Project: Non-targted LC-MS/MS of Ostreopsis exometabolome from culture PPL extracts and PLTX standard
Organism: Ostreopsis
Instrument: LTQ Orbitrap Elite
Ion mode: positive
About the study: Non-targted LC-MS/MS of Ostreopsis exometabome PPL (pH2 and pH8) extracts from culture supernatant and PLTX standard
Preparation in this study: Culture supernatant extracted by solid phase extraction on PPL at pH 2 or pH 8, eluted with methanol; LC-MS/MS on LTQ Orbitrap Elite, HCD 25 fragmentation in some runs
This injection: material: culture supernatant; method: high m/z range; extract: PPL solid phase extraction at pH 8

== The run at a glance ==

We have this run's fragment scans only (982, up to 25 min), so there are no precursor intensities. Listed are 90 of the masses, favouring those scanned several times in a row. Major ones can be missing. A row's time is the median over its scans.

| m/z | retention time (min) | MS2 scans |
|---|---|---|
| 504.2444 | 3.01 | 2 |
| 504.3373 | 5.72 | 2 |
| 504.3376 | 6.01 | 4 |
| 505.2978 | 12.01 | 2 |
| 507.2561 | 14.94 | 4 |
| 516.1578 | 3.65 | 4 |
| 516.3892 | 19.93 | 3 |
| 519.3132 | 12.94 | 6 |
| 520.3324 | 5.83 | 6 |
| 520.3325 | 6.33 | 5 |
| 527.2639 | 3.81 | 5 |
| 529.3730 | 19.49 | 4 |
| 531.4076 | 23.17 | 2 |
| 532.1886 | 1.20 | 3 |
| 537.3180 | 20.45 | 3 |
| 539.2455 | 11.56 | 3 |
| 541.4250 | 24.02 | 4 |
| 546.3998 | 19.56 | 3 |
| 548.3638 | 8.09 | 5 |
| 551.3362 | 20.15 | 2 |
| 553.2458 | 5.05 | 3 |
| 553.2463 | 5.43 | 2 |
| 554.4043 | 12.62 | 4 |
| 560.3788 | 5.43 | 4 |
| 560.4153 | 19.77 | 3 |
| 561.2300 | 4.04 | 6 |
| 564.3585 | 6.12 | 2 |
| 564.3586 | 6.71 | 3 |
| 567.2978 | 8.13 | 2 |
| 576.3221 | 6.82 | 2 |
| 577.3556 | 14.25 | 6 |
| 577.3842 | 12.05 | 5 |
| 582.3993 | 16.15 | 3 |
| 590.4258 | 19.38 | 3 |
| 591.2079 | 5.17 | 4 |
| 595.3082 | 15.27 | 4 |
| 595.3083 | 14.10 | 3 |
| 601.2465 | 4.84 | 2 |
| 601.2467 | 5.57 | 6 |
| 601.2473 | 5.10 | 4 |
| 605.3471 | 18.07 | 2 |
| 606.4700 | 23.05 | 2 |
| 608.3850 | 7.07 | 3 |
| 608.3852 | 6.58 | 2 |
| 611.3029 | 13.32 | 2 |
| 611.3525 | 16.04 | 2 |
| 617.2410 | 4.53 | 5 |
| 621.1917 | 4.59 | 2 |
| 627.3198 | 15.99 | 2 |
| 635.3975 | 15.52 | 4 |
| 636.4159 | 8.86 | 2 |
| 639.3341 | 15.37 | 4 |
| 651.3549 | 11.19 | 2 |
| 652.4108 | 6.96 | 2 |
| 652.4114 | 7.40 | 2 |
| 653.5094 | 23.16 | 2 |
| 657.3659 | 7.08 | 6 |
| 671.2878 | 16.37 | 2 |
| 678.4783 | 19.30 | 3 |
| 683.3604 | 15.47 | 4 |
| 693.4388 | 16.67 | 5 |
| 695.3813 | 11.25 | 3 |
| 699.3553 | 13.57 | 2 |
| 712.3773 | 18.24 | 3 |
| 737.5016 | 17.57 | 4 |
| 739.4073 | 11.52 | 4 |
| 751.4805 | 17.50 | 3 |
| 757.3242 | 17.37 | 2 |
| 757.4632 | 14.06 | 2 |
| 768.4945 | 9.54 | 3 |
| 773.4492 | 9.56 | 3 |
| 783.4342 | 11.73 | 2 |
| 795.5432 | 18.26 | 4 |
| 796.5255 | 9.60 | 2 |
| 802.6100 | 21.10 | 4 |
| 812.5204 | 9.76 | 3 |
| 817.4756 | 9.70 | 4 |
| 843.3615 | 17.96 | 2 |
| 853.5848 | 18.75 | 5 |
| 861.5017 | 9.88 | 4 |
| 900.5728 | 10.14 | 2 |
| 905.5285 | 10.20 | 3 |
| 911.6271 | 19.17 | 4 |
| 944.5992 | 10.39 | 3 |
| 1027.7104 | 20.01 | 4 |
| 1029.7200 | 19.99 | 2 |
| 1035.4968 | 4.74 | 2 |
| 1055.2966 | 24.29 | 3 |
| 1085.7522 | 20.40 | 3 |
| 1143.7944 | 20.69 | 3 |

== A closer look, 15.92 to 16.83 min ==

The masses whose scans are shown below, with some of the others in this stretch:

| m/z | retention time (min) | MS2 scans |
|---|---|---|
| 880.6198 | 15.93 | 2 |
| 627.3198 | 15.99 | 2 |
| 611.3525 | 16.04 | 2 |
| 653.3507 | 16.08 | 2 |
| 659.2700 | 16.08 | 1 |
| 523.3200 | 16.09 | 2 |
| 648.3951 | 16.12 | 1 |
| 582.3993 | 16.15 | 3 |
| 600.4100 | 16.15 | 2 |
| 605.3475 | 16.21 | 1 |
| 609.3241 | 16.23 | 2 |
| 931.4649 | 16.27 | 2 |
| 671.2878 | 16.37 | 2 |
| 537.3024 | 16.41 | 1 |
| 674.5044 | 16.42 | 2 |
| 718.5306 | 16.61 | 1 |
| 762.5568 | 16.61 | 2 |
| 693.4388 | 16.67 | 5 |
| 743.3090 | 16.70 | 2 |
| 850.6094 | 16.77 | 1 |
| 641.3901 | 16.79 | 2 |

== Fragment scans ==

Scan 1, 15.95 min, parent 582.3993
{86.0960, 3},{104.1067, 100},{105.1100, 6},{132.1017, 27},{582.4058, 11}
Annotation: By mass alone: 132.1017 C6H14NO2+, 104.1067 C5H14NO+. Possible markers: 104.1067 (choline). Candidate ion formulas, none certain: C32H56NO8+, score 0.82. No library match.

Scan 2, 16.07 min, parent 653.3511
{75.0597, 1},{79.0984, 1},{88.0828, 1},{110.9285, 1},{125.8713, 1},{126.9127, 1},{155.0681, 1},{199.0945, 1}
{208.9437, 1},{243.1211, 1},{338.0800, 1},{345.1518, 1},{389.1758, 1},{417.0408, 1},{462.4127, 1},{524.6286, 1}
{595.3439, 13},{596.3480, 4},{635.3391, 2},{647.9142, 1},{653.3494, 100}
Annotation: C32H54NaO12+; most likely C32H54O12 as [M+Na]+. No structure assigned. Another ion of the same compound would help confirm this. (p = 0.90).
Annotated peaks:
- m/z 155.0681 C6H12NaO3+
- m/z 199.0945 C8H16NaO4+
- m/z 345.1518 C14H26NaO8+
- m/z 389.1758 C16H30NaO9+
- m/z 635.3391 C32H52NaO11+
- m/z 653.3494 precursor

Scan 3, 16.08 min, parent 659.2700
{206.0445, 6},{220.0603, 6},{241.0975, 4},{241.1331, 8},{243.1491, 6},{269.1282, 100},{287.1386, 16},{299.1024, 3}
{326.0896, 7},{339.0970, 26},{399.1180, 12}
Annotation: C35H39N4O9+; most likely C35H38N4O9 as [M+H]+. No structure assigned. (p = 0.86).
Annotated peaks:
- m/z 206.0445 C10H8NO4+
- m/z 220.0603 C11H10NO4+
- m/z 241.0975 C14H13N2O2+
- m/z 241.1331 C15H17N2O+
- m/z 243.1491 C15H19N2O+
- m/z 269.1282 C16H17N2O2+
- m/z 287.1386 C16H19N2O3+
- m/z 339.0970 C18H15N2O5+
- m/z 399.1180 C20H19N2O7+

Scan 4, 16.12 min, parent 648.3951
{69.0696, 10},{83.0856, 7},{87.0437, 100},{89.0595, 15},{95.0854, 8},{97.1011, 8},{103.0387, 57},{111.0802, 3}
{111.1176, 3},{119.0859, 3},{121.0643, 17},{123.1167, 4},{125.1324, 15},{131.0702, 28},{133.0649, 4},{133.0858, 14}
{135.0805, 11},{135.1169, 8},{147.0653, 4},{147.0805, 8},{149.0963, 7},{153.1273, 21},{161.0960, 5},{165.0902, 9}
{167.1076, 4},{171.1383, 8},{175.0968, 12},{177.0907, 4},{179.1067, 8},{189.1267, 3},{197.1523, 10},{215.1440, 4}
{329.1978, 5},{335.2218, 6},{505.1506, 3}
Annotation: Elutes with scan 2, and together they fit one molecule, C32H54O12, as [M+Na]+ there and [M+NH4]+ here. That would make the ion C32H58NO12+.
Annotated peaks:
- m/z 69.0696 C5H9+
- m/z 83.0856 C6H11+
- m/z 87.0437 C4H7O2+
- m/z 89.0595 C4H9O2+
- m/z 95.0854 C7H11+
- m/z 97.1011 C7H13+
- m/z 103.0387 C4H7O3+
- m/z 121.0643 C8H9O+
- m/z 123.1167 C9H15+
- m/z 125.1324 C9H17+
- m/z 131.0702 C6H11O3+
- m/z 133.0649 C9H9O+
- m/z 133.0858 C6H13O3+
- m/z 135.0805 C9H11O+
- m/z 135.1169 C10H15+
- m/z 147.0653 C6H11O4+
- m/z 147.0805 C10H11O+
- m/z 149.0963 C10H13O+
- m/z 153.1273 C10H17O+
- m/z 161.0960 C11H13O+
- m/z 165.0902 C10H13O2+
- m/z 171.1383 C10H19O2+
- m/z 175.0968 C8H15O4+
- m/z 177.0907 C11H13O2+
- m/z 179.1067 C11H15O2+
- m/z 197.1523 C12H21O2+
- m/z 335.2218 C20H31O4+

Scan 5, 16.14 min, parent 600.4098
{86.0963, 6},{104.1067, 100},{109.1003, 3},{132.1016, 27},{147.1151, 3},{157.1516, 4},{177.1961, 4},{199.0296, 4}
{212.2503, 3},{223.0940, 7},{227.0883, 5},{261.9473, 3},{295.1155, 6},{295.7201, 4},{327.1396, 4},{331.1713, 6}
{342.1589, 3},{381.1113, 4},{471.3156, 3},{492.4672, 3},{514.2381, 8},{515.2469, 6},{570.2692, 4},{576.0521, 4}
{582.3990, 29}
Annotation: Losses from the precursor: H2O to 582.3990. By mass alone: 104.1067 C5H14NO+, 86.0963 C5H12N+. Possible markers: 104.1067 (choline). Formula: undetermined. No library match.

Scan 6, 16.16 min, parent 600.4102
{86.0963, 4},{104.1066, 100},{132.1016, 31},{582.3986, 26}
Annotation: Best formula C32H57NO9 as [M+H]+; not identified further.
Annotated peaks:
- m/z 86.0963 C5H12N+
- m/z 104.1066 C5H14NO+
- m/z 132.1016 C6H14NO2+
- m/z 582.3986 C32H56NO8+

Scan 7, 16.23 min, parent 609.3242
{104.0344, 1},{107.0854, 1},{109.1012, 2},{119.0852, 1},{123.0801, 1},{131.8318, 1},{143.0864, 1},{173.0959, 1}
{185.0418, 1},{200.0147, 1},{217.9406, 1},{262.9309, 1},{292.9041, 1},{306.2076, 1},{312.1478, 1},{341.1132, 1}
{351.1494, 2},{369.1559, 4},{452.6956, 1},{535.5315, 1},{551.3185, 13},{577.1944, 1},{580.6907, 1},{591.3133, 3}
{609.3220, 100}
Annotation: Losses from the precursor: H2O to 591.3133. By mass alone: 119.0852 C9H11+, 109.1012 C8H13+, 107.0854 C8H11+, 104.0344 C3H6NO3+. Formula: undetermined. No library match.

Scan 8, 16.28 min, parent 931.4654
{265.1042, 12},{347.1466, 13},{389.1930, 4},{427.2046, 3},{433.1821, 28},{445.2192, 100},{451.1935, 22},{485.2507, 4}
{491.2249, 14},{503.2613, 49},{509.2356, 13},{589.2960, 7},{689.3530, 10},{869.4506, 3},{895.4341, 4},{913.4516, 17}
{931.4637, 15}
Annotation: Tentative composition C47H72NaO17+. (p = 0.51).
Annotated peaks:
- m/z 265.1042 C12H18NaO5+
- m/z 433.1821 C21H30NaO8+
- m/z 589.2960 C30H46NaO10+
- m/z 913.4516 C47H70NaO16+
- m/z 931.4637 precursor

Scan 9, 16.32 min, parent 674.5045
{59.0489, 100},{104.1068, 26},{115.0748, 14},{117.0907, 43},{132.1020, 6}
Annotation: Composition C33H72NO12+; not identified further. (p = 0.95).
Annotated peaks:
- m/z 59.0489 C3H7O+
- m/z 115.0748 C6H11O2+
- m/z 117.0907 C6H13O2+

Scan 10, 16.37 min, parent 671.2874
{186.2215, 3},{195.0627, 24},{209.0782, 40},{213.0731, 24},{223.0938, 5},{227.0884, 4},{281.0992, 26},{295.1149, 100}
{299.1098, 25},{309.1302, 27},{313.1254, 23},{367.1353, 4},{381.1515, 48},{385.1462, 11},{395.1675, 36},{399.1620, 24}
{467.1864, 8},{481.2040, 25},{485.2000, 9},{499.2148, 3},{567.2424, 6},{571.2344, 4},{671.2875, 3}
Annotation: C30H48NaO15+; most likely C30H48O15 as [M+Na]+. No structure assigned. (p = 0.97).
Annotated peaks:
- m/z 195.0627 C8H12NaO4+
- m/z 209.0782 C9H14NaO4+
- m/z 213.0731 C8H14NaO5+
- m/z 223.0938 C10H16NaO4+
- m/z 227.0884 C9H16NaO5+
- m/z 281.0992 C12H18NaO6+
- m/z 295.1149 C13H20NaO6+
- m/z 299.1098 C12H20NaO7+
- m/z 309.1302 C14H22NaO6+
- m/z 313.1254 C13H22NaO7+
- m/z 381.1515 C17H26NaO8+
- m/z 385.1462 C16H26NaO9+
- m/z 399.1620 C17H28NaO9+
- m/z 467.1864 C21H32NaO10+
- m/z 671.2875 precursor

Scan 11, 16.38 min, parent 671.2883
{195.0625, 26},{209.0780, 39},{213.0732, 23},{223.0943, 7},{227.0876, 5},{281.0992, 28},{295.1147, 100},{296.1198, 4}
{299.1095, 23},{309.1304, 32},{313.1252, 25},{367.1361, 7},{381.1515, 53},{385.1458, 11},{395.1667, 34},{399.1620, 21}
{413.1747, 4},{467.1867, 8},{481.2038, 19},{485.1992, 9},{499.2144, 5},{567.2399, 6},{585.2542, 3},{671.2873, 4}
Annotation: C30H48NaO15+; most likely C30H48O15 as [M+Na]+. No structure assigned. (p = 0.97).
Annotated peaks:
- m/z 195.0625 C8H12NaO4+
- m/z 209.0780 C9H14NaO4+
- m/z 213.0732 C8H14NaO5+
- m/z 223.0943 C10H16NaO4+
- m/z 227.0876 C9H16NaO5+
- m/z 281.0992 C12H18NaO6+
- m/z 295.1147 C13H20NaO6+
- m/z 299.1095 C12H20NaO7+
- m/z 309.1304 C14H22NaO6+
- m/z 313.1252 C13H22NaO7+
- m/z 367.1361 C16H24NaO8+
- m/z 381.1515 C17H26NaO8+
- m/z 385.1458 C16H26NaO9+
- m/z 395.1667 C18H28NaO8+
- m/z 399.1620 C17H28NaO9+
- m/z 467.1867 C21H32NaO10+
- m/z 671.2873 precursor

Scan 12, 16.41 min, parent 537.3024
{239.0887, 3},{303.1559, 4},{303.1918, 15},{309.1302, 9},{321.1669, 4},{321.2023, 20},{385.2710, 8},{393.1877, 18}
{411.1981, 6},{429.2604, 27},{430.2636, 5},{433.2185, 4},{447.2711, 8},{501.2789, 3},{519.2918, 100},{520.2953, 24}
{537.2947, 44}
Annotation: C27H46NaO9+; most likely C27H46O9 as [M+Na]+. No structure assigned. (p = 0.98).
Annotated peaks:
- m/z 303.1559 C16H24NaO4+
- m/z 303.1918 C17H28NaO3+
- m/z 309.1302 C14H22NaO6+
- m/z 321.2023 C17H30NaO4+
- m/z 385.2710 C23H38NaO3+
- m/z 393.1877 C19H30NaO7+
- m/z 411.1981 C19H32NaO8+
- m/z 429.2604 C24H38NaO5+
- m/z 519.2918 C27H44NaO8+

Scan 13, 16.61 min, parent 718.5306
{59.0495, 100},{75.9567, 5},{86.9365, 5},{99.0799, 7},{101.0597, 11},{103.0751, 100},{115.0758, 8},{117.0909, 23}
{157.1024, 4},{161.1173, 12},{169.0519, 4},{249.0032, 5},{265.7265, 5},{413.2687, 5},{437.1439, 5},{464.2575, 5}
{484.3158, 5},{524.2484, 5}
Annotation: C35H76NO13+; most likely C35H72O13 as [M+NH4]+. No structure assigned. (p = 0.74).
Annotated peaks:
- m/z 59.0495 C3H7O+
- m/z 99.0799 C6H11O+
- m/z 101.0597 C5H9O2+
- m/z 103.0751 C5H11O2+
- m/z 115.0758 C6H11O2+
- m/z 117.0909 C6H13O2+
- m/z 161.1173 C8H17O3+

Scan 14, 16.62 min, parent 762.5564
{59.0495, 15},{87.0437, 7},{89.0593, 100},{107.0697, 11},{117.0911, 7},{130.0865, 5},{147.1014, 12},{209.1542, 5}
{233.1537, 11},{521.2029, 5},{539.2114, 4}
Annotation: Tentative composition C37H80NO14+. (p = 0.61).
Structure candidates for C37H76O14 [M+NH4]+, most likely first:
- CC(CO)OCC(C)OCC(C)OCC(C)OCC(C)OCC(C)OCC(C)OCC(C)OCC(C)OCC(C)OCC(C)OCCOCCO (in silico): 6%
- COCC(O)COC(C)COC(C)COC(C)COC(C)COC(C)COC(C)COC(C)COC(C)COC(C)COC(C)COC(C)CO: 6%
- something else: 88%
Annotated peaks:
- m/z 59.0495 C3H7O+
- m/z 87.0437 C4H7O2+
- m/z 89.0593 C4H9O2+
- m/z 107.0697 C4H11O3+
- m/z 117.0911 C6H13O2+
- m/z 147.1014 C7H15O3+
- m/z 209.1542 C13H21O2+
- m/z 233.1537 C15H21O2+

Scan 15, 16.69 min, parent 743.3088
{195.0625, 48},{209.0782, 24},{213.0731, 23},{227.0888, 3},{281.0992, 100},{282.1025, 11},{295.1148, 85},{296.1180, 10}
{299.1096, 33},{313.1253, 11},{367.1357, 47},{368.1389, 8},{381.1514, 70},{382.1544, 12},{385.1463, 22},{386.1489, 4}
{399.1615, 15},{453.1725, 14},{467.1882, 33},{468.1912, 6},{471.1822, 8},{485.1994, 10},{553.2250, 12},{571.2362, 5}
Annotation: C33H52NaO17+; most likely C33H52O17 as [M+Na]+. No structure assigned. (p = 0.99).
Structure candidates for C33H52O17 [M+Na]+, most likely first:
- COC(=O)CC(C)OC(=O)CC(C)OC(=O)CC(C)OC(=O)CC(C)OC(=O)CC(C)OC(=O)CC(C)OC(=O)CC(C)OC(=O)CC(C)O (in silico): 16%
- something else: 84%
Annotated peaks:
- m/z 195.0625 C8H12NaO4+
- m/z 209.0782 C9H14NaO4+
- m/z 213.0731 C8H14NaO5+
- m/z 281.0992 C12H18NaO6+
- m/z 295.1148 C13H20NaO6+
- m/z 299.1096 C12H20NaO7+
- m/z 313.1253 C13H22NaO7+
- m/z 367.1357 C16H24NaO8+
- m/z 381.1514 C17H26NaO8+
- m/z 385.1463 C16H26NaO9+
- m/z 399.1615 C17H28NaO9+
- m/z 471.1822 C20H32NaO11+

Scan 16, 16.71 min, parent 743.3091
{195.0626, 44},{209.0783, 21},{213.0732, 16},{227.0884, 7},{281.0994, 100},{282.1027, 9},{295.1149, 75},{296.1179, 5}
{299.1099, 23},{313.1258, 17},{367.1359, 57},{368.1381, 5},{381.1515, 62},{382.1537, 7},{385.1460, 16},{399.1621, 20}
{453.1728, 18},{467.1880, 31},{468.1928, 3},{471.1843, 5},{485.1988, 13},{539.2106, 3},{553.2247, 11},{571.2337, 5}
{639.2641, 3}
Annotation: C33H52NaO17+; most likely C33H52O17 as [M+Na]+. No structure assigned. (p = 0.99).
Structure candidates for C33H52O17 [M+Na]+, most likely first:
- COC(=O)CC(C)OC(=O)CC(C)OC(=O)CC(C)OC(=O)CC(C)OC(=O)CC(C)OC(=O)CC(C)OC(=O)CC(C)OC(=O)CC(C)O (in silico): 16%
- something else: 84%
Annotated peaks:
- m/z 195.0626 C8H12NaO4+
- m/z 209.0783 C9H14NaO4+
- m/z 213.0732 C8H14NaO5+
- m/z 227.0884 C9H16NaO5+
- m/z 281.0994 C12H18NaO6+
- m/z 295.1149 C13H20NaO6+
- m/z 299.1099 C12H20NaO7+
- m/z 313.1258 C13H22NaO7+
- m/z 367.1359 C16H24NaO8+
- m/z 381.1515 C17H26NaO8+
- m/z 385.1460 C16H26NaO9+
- m/z 399.1621 C17H28NaO9+
- m/z 571.2337 C25H40NaO13+

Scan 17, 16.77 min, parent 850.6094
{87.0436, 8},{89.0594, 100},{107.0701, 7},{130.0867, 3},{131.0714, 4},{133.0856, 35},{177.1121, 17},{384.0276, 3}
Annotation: Tentative composition C41H88NO16+. (p = 0.66).
Structure candidates for C41H84O16 [M+NH4]+, most likely first:
- CCCCCCCCCCCOCCOCCOCCOCCOCCOCCOCCOCCOCCOCCOCCOCCOCCOCCOCCO: 48%
- something else: 52%
Annotated peaks:
- m/z 87.0436 C4H7O2+
- m/z 89.0594 C4H9O2+
- m/z 107.0701 C4H11O3+
- m/z 133.0856 C6H13O3+
- m/z 177.1121 C8H17O4+

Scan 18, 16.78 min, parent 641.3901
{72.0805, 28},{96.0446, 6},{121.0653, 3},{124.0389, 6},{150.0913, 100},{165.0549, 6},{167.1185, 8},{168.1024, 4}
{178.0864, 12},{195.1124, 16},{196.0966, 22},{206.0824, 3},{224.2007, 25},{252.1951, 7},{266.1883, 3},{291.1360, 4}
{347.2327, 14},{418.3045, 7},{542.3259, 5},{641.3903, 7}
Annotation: [M+H]+ of C35H52N4O7; a weak lead is CCCCCCC=CCC(=O)NC(C(=O)NC1C=CC(=O)NC(C(C)C)C(=O)N(C)C(Cc2ccc(O)cc2)C(=O)OC1)C(C)C or something close to it. (p = 0.52).
Structure candidates for C35H52N4O7 [M+H]+, most likely first:
- CCCCCCC=CCC(=O)NC(C(=O)NC1C=CC(=O)NC(C(C)C)C(=O)N(C)C(Cc2ccc(O)cc2)C(=O)OC1)C(C)C: 26%
- something else: 74%
Annotated peaks:
- m/z 72.0805 C4H10N+
- m/z 96.0446 C5H6NO+
- m/z 124.0389 C6H6NO2+
- m/z 150.0913 C9H12NO+
- m/z 165.0549 C9H9O3+
- m/z 167.1185 C9H15N2O+
- m/z 178.0864 C10H12NO2+
- m/z 195.1124 C10H15N2O2+
- m/z 196.0966 C10H14NO3+
- m/z 224.2007 C14H26NO+
- m/z 252.1951 C15H26NO2+
- m/z 347.2327 C20H31N2O3+
- m/z 418.3045 C24H40N3O3+
- m/z 641.3903 precursor

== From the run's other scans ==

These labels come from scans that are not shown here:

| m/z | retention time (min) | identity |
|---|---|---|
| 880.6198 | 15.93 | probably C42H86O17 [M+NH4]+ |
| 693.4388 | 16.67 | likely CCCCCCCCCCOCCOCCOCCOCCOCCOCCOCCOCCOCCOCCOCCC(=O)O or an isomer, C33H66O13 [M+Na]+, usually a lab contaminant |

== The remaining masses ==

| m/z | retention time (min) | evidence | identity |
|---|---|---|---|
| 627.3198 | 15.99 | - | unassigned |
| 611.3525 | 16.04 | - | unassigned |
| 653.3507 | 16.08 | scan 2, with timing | probably [M+Na]+ of the molecule that gives 648.3951 (C32H54O12) |
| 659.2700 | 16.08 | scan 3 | probably C35H38N4O9 [M+H]+ |
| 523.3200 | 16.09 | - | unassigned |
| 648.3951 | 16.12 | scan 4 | probably C32H54O12 [M+NH4]+ |
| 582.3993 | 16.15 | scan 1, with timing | probably [M+H-H2O]+ of the molecule that gives 600.4100 (C32H57NO9) |
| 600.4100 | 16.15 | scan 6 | probably C32H57NO9 [M+H]+ |
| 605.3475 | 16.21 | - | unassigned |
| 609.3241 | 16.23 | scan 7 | unassigned |
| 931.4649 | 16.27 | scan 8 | tentatively C47H72NaO17+ |
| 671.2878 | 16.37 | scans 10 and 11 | probably C30H48O15 [M+Na]+ |
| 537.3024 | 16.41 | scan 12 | probably C27H46O9 [M+Na]+ |
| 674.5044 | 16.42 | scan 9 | C33H72NO12+ |
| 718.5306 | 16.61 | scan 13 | probably C35H72O13 [M+NH4]+ |
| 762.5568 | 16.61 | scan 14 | tentatively C37H80NO14+ |
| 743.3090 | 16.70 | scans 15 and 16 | probably C33H52O17 [M+Na]+ |
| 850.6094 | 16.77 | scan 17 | tentatively C41H88NO16+ |
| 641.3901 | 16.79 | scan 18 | tentatively CCCCCCC=CCC(=O)NC(C(=O)NC1C=CC(=O)NC(C(C)C)C(=O)N(C)C(Cc2ccc(O)cc2)C(=O)OC1)C(C)C or an isomer, C35H52N4O7 [M+H]+ |

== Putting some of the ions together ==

- At 16.12 min, 2 masses probably come from one molecule, C32H54O12: 648.3951 [M+NH4]+ and 653.3507 [M+Na]+.
- At 16.15 min, 2 masses probably come from one molecule, C32H57NO9: 600.4100 [M+H]+ and 582.3993 [M+H-H2O]+.